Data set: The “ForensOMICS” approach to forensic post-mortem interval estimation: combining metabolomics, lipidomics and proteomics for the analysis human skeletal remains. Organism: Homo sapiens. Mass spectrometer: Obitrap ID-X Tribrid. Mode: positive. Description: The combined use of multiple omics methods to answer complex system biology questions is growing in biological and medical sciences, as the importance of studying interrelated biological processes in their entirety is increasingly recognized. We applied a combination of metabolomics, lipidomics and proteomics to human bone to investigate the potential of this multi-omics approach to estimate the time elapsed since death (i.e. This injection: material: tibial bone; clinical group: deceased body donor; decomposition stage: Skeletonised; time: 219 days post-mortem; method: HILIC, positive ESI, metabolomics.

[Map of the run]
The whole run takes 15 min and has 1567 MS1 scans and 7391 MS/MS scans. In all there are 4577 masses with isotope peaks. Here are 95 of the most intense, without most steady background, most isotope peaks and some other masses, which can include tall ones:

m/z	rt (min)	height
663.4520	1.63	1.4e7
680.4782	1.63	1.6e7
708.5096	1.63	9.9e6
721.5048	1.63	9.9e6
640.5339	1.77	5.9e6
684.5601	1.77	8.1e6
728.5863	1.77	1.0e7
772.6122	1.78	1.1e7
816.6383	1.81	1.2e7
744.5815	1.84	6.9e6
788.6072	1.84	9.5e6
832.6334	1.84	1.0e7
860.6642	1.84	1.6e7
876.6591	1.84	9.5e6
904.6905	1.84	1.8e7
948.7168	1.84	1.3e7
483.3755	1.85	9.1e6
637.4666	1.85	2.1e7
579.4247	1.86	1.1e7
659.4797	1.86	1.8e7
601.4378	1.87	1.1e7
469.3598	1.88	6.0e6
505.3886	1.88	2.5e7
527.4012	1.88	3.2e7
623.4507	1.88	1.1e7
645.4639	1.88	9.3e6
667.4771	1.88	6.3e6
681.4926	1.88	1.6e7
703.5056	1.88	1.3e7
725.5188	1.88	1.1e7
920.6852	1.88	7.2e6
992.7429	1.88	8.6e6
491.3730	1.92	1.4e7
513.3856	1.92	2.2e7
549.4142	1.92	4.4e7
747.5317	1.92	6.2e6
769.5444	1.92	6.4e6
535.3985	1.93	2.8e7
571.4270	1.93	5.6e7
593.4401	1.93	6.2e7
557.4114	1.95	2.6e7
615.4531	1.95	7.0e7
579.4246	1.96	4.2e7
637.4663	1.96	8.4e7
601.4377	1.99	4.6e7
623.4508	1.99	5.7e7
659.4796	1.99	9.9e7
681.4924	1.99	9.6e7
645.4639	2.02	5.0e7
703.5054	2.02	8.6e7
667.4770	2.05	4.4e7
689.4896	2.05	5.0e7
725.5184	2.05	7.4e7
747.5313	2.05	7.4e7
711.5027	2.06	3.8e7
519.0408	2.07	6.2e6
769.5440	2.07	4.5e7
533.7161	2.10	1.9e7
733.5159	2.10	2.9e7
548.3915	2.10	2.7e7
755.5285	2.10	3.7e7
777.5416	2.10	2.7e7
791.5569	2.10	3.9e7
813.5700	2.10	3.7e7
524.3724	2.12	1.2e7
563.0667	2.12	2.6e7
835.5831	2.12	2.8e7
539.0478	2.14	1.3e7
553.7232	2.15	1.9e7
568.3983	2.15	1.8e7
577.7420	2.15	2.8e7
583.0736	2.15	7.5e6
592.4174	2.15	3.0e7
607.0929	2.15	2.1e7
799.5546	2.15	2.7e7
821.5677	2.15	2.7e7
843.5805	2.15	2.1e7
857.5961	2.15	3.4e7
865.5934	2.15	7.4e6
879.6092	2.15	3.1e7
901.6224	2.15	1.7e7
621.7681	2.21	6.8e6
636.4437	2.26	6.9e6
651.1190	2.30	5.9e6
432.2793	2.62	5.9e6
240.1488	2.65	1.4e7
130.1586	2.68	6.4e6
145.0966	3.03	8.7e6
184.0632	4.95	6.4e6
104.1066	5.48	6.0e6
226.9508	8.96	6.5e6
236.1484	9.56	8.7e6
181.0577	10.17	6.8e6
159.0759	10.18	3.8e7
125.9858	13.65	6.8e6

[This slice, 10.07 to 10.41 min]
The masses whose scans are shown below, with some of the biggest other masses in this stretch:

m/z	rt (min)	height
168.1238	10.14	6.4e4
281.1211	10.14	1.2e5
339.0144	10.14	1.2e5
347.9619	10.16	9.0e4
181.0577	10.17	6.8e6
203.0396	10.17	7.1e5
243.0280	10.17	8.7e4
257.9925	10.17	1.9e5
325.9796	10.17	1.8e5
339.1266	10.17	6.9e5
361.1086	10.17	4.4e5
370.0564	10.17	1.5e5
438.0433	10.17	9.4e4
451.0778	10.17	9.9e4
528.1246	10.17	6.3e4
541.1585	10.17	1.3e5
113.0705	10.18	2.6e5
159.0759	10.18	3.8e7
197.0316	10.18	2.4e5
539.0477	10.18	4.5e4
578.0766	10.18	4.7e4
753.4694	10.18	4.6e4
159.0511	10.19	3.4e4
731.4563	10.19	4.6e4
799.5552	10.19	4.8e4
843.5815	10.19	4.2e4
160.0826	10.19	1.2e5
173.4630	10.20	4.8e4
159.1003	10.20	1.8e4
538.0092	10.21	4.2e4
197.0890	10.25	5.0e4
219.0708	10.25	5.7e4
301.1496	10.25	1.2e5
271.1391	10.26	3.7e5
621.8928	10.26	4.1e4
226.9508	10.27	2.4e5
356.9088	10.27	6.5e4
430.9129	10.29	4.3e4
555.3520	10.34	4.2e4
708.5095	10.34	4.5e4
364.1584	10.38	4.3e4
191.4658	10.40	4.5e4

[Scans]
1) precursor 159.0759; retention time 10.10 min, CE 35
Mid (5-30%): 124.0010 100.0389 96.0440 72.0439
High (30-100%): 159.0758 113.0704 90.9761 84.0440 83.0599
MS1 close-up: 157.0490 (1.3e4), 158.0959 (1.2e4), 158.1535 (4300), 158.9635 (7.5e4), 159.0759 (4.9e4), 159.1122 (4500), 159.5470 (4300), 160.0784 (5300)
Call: C6H11N2O3+; most likely C6H10N2O3 as [M+H]+. No structure assigned. (p = 0.93).
Ranked candidates for C6H10N2O3 [M+H]+: 5-hydroxyectoine, CC1=NC(C(=O)O)C(O)CN1 (42%); something else (58%)
Peak assignments: 72.0439 = C3H6NO+ (loss of C3H5NO2); 83.0599 = C4H7N2+ (loss of C2H4O3); 84.0440 = C4H6NO+ (loss of C2H5NO2); 96.0440 = C5H6NO+ (loss of CH5NO2); 100.0389 = C4H6NO2+ (loss of C2H5NO); 113.0704 = C5H9N2O+ (loss of CH2O2); 159.0758 = C6H11N2O3+ precursor

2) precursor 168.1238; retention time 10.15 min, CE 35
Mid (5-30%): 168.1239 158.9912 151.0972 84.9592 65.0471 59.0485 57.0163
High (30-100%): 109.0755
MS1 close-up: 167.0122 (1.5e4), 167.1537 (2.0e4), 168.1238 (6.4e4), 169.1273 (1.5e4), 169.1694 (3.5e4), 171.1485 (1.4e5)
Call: Neutral losses: NH3 to 151.0972. No formula scored well. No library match.

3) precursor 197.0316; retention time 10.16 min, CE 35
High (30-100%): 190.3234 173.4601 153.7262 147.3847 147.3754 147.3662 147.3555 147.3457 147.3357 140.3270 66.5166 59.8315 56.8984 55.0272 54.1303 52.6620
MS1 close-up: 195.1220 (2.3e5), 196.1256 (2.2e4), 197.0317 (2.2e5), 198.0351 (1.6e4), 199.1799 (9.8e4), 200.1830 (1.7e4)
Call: Appears at about the same time as scan 1, and together they fit one molecule, C6H10N2O3, as [M+H]+ there and [M+K]+ here. So this ion is probably C6H10KN2O3+.

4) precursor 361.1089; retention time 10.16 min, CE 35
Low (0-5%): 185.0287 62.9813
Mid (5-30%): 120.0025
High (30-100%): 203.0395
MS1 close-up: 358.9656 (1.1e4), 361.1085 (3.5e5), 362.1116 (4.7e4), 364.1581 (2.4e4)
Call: No formula scored well. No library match.

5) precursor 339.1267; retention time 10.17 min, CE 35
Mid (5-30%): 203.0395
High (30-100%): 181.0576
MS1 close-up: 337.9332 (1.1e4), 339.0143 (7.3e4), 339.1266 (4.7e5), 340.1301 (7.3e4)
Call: Appears at about the same time as scan 1, and together they fit one molecule, C6H10N2O3, as [M+H]+ there and [2M+Na]+ here. Likely 5-hydroxyectoine, CC1=NC(C(=O)O)C(O)CN1 (C6H10N2O3, [2M+Na]+). This ion alone may not settle the call. (p = 0.86).
Peak assignments: 181.0576 = C6H10N2NaO3+; 203.0395 = C5H7N4O5+

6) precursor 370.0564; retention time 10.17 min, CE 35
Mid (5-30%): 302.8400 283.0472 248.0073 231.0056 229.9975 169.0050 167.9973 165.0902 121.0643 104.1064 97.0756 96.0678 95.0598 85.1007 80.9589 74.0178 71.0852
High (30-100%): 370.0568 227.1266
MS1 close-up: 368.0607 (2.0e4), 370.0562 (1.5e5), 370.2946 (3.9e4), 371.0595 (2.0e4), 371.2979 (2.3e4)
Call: No formula scored well. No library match.

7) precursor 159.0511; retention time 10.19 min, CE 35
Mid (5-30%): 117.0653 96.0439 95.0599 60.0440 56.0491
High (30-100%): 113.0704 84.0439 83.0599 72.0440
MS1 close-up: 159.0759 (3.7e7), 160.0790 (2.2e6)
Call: No formula scored well. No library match. The spectrum may be mixed.

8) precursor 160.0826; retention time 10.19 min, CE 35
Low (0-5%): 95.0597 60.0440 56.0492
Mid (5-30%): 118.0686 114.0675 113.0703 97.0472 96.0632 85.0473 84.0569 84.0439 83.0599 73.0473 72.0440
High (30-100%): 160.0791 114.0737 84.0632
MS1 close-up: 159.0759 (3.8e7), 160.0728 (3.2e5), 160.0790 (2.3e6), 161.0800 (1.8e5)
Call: No formula scored well. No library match. The spectrum may be mixed.

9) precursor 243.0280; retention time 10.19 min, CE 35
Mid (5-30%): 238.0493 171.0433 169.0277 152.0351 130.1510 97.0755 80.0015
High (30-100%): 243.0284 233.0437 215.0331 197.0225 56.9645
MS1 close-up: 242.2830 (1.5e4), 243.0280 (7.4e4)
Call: Tentative composition C13H7O5+. (p = 0.88).
Ranked candidates for C13H6O5 [M+H]+: 1,3-dioxobenzo[f][2]benzofuran-6-carboxylic acid, O=C(O)c1ccc2cc3c(cc2c1)C(=O)OC3=O (11%); 2-oxo-6-(3-oxoprop-1-ynyl)chromene-3-carboxylic acid, O=CC#Cc1ccc2oc(=O)c(C(=O)O)cc2c1 (4%); something else (85%)
Peak assignments: 171.0433 = C11H7O2+ (loss of C2O3); 215.0331 = C12H7O4+ (loss of CO); 243.0284 = C13H7O5+ precursor

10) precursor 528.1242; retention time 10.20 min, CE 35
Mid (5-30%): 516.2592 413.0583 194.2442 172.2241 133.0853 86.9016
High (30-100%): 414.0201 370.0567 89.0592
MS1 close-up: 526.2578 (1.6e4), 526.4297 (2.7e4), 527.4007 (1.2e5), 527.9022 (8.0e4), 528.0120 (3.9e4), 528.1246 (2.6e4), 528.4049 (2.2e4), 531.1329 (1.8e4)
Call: No formula scored well. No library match. The spectrum may be mixed.

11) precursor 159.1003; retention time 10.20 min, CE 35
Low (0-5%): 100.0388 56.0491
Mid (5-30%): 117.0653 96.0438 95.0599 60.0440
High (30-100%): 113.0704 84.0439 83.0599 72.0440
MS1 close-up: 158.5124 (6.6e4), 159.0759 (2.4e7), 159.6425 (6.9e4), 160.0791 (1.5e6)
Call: No formula scored well. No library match. The spectrum may be mixed.

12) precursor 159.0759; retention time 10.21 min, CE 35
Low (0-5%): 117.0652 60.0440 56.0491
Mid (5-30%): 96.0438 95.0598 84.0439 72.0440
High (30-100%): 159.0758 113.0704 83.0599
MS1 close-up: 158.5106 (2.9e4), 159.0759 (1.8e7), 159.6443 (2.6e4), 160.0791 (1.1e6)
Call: Appears at about the same time as scan 5, and the two masses fit one molecule, C6H10N2O3, as [2M+Na]+ there and [M+H]+ here. Putatively 5-hydroxyectoine (C6H10N2O3, [M+H]+): CC1=NC(C(=O)O)C(O)CN1.
Peak assignments: 56.0491 = C3H6N+; 60.0440 = C2H6NO+ (loss of C4H5NO2); 72.0440 = C3H6NO+ (loss of C3H5NO2); 83.0599 = C4H7N2+ (loss of C2H4O3); 84.0439 = C4H6NO+ (loss of C2H5NO2); 95.0598 = C5H7N2+ (loss of CH2O2 + H2O); 96.0438 = C5H6NO+ (loss of CH5NO2); 113.0704 = C5H9N2O+ (loss of CH2O2); 117.0652 = C4H9N2O2+ (loss of C2H2O); 159.0758 = C6H11N2O3+ precursor

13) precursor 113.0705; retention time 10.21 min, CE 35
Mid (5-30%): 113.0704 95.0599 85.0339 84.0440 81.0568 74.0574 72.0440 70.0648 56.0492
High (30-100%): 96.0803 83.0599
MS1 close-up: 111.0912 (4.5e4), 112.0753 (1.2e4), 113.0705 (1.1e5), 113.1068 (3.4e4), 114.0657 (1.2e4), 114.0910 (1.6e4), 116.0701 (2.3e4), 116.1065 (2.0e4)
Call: Ion formula C5H9N2O+; adduct and structure open. May be an in-source fragment. (p = 0.99).
Peak assignments: 56.0492 = C3H6N+ (loss of C2H3NO); 70.0648 = C4H8N+ (loss of HNCO); 72.0440 = C3H6NO+ (loss of C2H3N); 83.0599 = C4H7N2+ (loss of CH2O); 84.0440 = C4H6NO+ (loss of CH3N); 95.0599 = C5H7N2+ (loss of H2O); 113.0704 = C5H9N2O+ precursor

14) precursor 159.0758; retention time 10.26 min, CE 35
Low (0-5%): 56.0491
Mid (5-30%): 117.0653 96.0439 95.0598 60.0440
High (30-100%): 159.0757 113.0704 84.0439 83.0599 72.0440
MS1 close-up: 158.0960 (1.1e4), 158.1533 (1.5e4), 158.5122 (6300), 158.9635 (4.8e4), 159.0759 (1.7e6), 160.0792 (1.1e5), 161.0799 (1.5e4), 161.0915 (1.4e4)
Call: Appears at about the same time as scan 5, and the two masses fit one molecule, C6H10N2O3, as [2M+Na]+ there and [M+H]+ here. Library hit: 5-hydroxyectoine; C6H10N2O3; [M+H]+; CC1=NC(C(=O)O)C(O)CN1.
Peak assignments: 56.0491 = C3H6N+; 60.0440 = C2H6NO+ (loss of C4H5NO2); 72.0440 = C3H6NO+ (loss of C3H5NO2); 83.0599 = C4H7N2+ (loss of C2H4O3); 84.0439 = C4H6NO+ (loss of C2H5NO2); 95.0598 = C5H7N2+ (loss of CH2O2 + H2O); 96.0439 = C5H6NO+ (loss of CH5NO2); 113.0704 = C5H9N2O+ (loss of CH2O2); 117.0653 = C4H9N2O2+ (loss of C2H2O); 159.0757 = C6H11N2O3+ precursor

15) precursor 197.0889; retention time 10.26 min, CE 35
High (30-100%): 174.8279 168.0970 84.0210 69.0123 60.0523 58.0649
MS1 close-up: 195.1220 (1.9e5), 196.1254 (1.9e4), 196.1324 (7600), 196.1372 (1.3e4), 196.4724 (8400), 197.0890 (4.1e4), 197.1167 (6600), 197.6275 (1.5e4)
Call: Tentative composition C7H14N2NaO3+. This scan alone may not settle the call. Much of the strong signal is not assigned to this ion.

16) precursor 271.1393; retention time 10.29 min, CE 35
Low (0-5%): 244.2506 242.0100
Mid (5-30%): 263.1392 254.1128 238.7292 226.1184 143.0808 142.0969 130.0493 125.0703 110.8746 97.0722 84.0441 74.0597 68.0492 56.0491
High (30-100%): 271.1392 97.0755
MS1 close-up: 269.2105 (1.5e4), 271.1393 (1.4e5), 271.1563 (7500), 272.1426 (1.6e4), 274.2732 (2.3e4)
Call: C11H19N4O4+; most likely C11H18N4O4 as [M+H]+. No structure assigned. (p = 0.95).
Peak assignments: 56.0491 = C3H6N+; 68.0492 = C4H6N+; 74.0597 = C3H8NO+; 84.0441 = C4H6NO+; 97.0755 = C5H9N2+; 125.0703 = C6H9N2O+; 130.0493 = C5H8NO3+; 142.0969 = C6H12N3O+; 143.0808 = C6H11N2O2+; 226.1184 = C10H16N3O3+ (loss of CH3NO); 254.1128 = C11H16N3O4+ (loss of NH3); 271.1392 = C11H19N4O4+ precursor

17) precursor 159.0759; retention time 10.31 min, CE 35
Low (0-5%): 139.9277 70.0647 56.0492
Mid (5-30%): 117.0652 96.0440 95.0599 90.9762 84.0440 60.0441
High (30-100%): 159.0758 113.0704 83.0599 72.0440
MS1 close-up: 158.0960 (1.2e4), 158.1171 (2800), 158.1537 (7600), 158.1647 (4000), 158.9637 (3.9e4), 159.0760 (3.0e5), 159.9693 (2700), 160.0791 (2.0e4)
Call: Elutes with scan 5, and the two masses fit one molecule, C6H10N2O3, as [2M+Na]+ there and [M+H]+ here. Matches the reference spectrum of 5-hydroxyectoine. Formula C6H10N2O3, ion [M+H]+, structure CC1=NC(C(=O)O)C(O)CN1.
Peak assignments: 56.0492 = C3H6N+; 60.0441 = C2H6NO+ (loss of C4H5NO2); 72.0440 = C3H6NO+ (loss of C3H5NO2); 83.0599 = C4H7N2+ (loss of C2H4O3); 84.0440 = C4H6NO+ (loss of C2H5NO2); 95.0599 = C5H7N2+ (loss of CH2O2 + H2O); 96.0440 = C5H6NO+ (loss of CH5NO2); 113.0704 = C5H9N2O+ (loss of CH2O2); 117.0652 = C4H9N2O2+ (loss of C2H2O); 159.0758 = C6H11N2O3+ precursor

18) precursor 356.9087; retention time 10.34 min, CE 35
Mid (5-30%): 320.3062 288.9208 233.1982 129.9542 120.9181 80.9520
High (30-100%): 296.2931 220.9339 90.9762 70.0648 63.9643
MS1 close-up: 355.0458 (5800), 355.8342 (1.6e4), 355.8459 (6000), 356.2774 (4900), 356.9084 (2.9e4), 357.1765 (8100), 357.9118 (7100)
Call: Likely inorganic or metal-containing ion. (p = 0.65)

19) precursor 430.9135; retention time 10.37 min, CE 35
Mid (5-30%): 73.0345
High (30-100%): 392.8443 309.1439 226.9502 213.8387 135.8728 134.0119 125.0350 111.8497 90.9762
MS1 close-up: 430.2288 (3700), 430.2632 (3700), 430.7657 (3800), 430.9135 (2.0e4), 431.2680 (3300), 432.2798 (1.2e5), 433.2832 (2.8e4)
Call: Likely salt cluster ion. (p = 0.65)

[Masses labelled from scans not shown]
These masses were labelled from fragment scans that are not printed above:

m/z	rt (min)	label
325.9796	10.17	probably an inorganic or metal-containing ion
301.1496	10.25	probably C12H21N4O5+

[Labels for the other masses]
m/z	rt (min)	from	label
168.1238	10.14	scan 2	unassigned
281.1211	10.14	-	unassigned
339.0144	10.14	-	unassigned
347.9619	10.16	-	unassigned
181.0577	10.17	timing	probably [M+Na]+ of the molecule that gives 159.0759 (putatively 5-hydroxyectoine)
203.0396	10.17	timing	probably [M+2Na-H]+ of the molecule that gives 159.0759 (putatively 5-hydroxyectoine)
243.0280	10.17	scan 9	tentatively C13H7O5+
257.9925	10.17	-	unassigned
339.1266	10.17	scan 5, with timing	probably [2M+Na]+ of the molecule that gives 159.0759 (putatively 5-hydroxyectoine)
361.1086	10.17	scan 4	unassigned
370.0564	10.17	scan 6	unassigned
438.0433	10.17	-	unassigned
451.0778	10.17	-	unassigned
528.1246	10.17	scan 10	unassigned
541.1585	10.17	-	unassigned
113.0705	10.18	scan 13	C5H9N2O+
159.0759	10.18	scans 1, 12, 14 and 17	putatively 5-hydroxyectoine, C6H10N2O3 [M+H]+
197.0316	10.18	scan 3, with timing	probably [M+K]+ of the molecule that gives 159.0759 (putatively 5-hydroxyectoine)
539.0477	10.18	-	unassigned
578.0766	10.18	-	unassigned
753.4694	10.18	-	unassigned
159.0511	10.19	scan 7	unassigned
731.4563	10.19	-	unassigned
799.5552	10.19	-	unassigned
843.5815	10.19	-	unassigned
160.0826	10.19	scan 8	unassigned
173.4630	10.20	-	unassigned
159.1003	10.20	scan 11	unassigned
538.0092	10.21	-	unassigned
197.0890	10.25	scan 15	tentatively C7H14N2NaO3+ (the spectrum may be mixed)
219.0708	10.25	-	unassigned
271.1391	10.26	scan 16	probably C11H18N4O4 [M+H]+
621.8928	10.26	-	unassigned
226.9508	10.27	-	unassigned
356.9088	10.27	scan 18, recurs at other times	probably an inorganic or metal-containing ion (perhaps background, or a peak's tail)
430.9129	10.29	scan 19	probably a salt cluster ion
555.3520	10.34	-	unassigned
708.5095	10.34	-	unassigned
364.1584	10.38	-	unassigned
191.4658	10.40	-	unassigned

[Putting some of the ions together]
- At 10.18 min, 5 masses probably come from one molecule, putatively 5-hydroxyectoine (C6H10N2O3): 159.0759 [M+H]+, 181.0577 [M+Na]+, 197.0316 [M+K]+, 203.0396 [M+2Na-H]+ and 339.1266 [2M+Na]+.